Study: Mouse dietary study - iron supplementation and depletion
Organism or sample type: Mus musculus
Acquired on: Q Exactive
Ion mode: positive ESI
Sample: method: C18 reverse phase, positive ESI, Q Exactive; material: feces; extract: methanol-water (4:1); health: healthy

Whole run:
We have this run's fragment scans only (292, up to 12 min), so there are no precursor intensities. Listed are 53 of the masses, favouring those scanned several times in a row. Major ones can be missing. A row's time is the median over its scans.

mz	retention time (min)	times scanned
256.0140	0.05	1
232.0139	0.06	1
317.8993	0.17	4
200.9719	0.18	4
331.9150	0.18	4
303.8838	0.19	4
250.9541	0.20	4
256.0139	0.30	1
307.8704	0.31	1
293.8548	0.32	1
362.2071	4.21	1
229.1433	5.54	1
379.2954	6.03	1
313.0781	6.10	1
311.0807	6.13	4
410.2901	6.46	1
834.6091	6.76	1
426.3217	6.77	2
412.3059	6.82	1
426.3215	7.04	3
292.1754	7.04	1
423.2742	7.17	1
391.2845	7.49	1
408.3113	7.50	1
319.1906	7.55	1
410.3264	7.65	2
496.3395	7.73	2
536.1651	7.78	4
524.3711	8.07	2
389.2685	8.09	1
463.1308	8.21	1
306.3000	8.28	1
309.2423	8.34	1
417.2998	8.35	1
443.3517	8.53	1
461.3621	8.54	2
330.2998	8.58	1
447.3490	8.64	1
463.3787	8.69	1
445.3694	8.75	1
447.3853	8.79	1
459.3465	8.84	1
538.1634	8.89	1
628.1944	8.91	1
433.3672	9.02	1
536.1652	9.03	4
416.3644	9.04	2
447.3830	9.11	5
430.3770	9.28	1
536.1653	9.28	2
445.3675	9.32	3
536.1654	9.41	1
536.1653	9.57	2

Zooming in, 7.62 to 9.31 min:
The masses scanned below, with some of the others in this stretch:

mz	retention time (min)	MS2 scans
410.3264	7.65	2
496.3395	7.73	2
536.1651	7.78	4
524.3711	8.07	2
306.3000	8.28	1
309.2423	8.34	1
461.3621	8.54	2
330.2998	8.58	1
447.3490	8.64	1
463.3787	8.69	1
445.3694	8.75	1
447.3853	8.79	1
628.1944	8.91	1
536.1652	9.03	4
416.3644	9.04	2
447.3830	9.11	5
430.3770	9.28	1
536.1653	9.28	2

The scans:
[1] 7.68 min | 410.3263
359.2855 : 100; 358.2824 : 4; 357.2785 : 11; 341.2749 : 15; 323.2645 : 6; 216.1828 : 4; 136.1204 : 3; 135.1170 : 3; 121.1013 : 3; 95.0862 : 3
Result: Ion formula probably C24H44NO4+. Much of the strong signal is not assigned to this ion.

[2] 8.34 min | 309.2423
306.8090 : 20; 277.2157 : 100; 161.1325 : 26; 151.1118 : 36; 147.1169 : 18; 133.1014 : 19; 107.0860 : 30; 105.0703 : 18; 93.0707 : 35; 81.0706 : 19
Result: Likely the lipid FA 18:3;O methyl ester (C19H32O3, [M+H]+). (p = 0.74)

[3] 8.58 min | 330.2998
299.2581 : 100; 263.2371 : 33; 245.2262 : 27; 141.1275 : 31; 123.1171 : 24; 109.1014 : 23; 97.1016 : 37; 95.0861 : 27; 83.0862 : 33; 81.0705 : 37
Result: Assigned product ions: 299.2581 C18H35O3+, 97.1016 C7H13+, 81.0705 C6H9+. C19H40NO3+; most likely C19H36O3 as [M+NH4]+. No structure assigned. (p = 0.74)

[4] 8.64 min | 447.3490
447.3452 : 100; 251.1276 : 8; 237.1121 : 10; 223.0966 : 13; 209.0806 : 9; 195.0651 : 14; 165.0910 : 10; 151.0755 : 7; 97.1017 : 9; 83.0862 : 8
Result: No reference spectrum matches. Formula: undetermined.

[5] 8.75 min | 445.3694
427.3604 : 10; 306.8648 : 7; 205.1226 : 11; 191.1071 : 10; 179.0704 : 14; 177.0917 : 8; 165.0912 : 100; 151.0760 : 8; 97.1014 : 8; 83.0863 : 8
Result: Ion formula probably C29H49O3+. (p = 0.85). Likely class: Prenol lipids. A better scan would help confirm this.
Possible structures for C29H48O3 [M+H]+ (probability): Cc1c(C)c2c(c(C)c1O)CC(=O)C(C)(CCCC(C)CCCC(C)CCCC(C)C)O2, p=0.08; Cc1c(C)c2c(c(C)c1O)CCC(C)(CCCC(C)CCCC(C)CCCC1(C)CO1)O2 (in silico), p=0.06; Cc1c(C)c2c(c(C)c1O)CCC(C)(CCCC(C)CCCC(C)CCC1OC1(C)C)O2 (in silico), p=0.03; none of these, p=0.83

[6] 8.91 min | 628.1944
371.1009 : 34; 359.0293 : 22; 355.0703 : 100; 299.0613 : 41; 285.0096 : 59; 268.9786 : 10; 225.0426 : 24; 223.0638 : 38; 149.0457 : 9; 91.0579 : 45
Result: Likely siloxane background ion. (p = 0.95)

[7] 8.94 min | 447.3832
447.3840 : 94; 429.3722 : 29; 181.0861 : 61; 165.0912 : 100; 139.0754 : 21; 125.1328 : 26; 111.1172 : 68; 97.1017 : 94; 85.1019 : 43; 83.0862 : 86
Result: Assigned ions: 165.0912 C10H13O2+, 97.1017 C7H13+. C29H51O3+; most likely C29H50O3 as [M+H]+. No structure assigned. (p = 0.75).
Possible structures for C29H50O3 [M+H]+ (probability): Tocopherylquinone, CC1=C(C)C(=O)C(CCC(C)(O)CCCC(C)CCCC(C)CCCC(C)C)=C(C)C1=O, p=0.28; Cc1c(O)c(C)c2c(c1CO)OC(C)(CCCC(C)CCCC(C)CCCC(C)C)CC2, p=0.13; CC1=C(C)C2(O)OC(C)(CCCC(C)CCCC(C)CCCC(C)C)CCC2=C(C)C1=O, p=0.08; Cc1c(C)c2c(c(C)c1OO)CCC(C)(CCCC(C)CCCC(C)CCCC(C)C)O2, p=0.07; CC1=C(C)C2=C(CCC(C)(CCCC(C)CCCC(C)CCCC(C)C)O2)C(C)(O)C1=O, p=0.07; none of these, p=0.37

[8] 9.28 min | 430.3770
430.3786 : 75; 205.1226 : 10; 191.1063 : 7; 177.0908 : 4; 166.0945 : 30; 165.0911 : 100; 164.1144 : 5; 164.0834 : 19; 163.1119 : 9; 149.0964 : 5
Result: Ion formula probably C29H49O2+. What was isolated is the M+1 isotope of that ion. (p = 0.66)

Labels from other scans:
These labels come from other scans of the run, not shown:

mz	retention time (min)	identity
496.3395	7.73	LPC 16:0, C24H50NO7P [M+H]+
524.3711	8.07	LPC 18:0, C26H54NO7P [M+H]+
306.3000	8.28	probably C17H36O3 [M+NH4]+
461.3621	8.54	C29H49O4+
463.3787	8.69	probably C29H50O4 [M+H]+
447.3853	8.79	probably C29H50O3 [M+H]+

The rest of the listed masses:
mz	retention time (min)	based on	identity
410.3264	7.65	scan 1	tentatively C24H44NO4+ (the spectrum may be mixed)
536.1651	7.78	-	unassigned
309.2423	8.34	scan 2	likely FA 18:3;O methyl ester, C19H32O3 [M+H]+
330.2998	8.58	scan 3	probably C19H36O3 [M+NH4]+
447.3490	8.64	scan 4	unassigned
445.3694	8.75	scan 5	tentatively C29H49O3+
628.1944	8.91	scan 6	probably a siloxane background ion
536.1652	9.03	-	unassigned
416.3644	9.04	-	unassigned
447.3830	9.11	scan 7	probably C29H50O3 [M+H]+
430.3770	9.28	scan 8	perhaps an isotope peak of C29H49O2+
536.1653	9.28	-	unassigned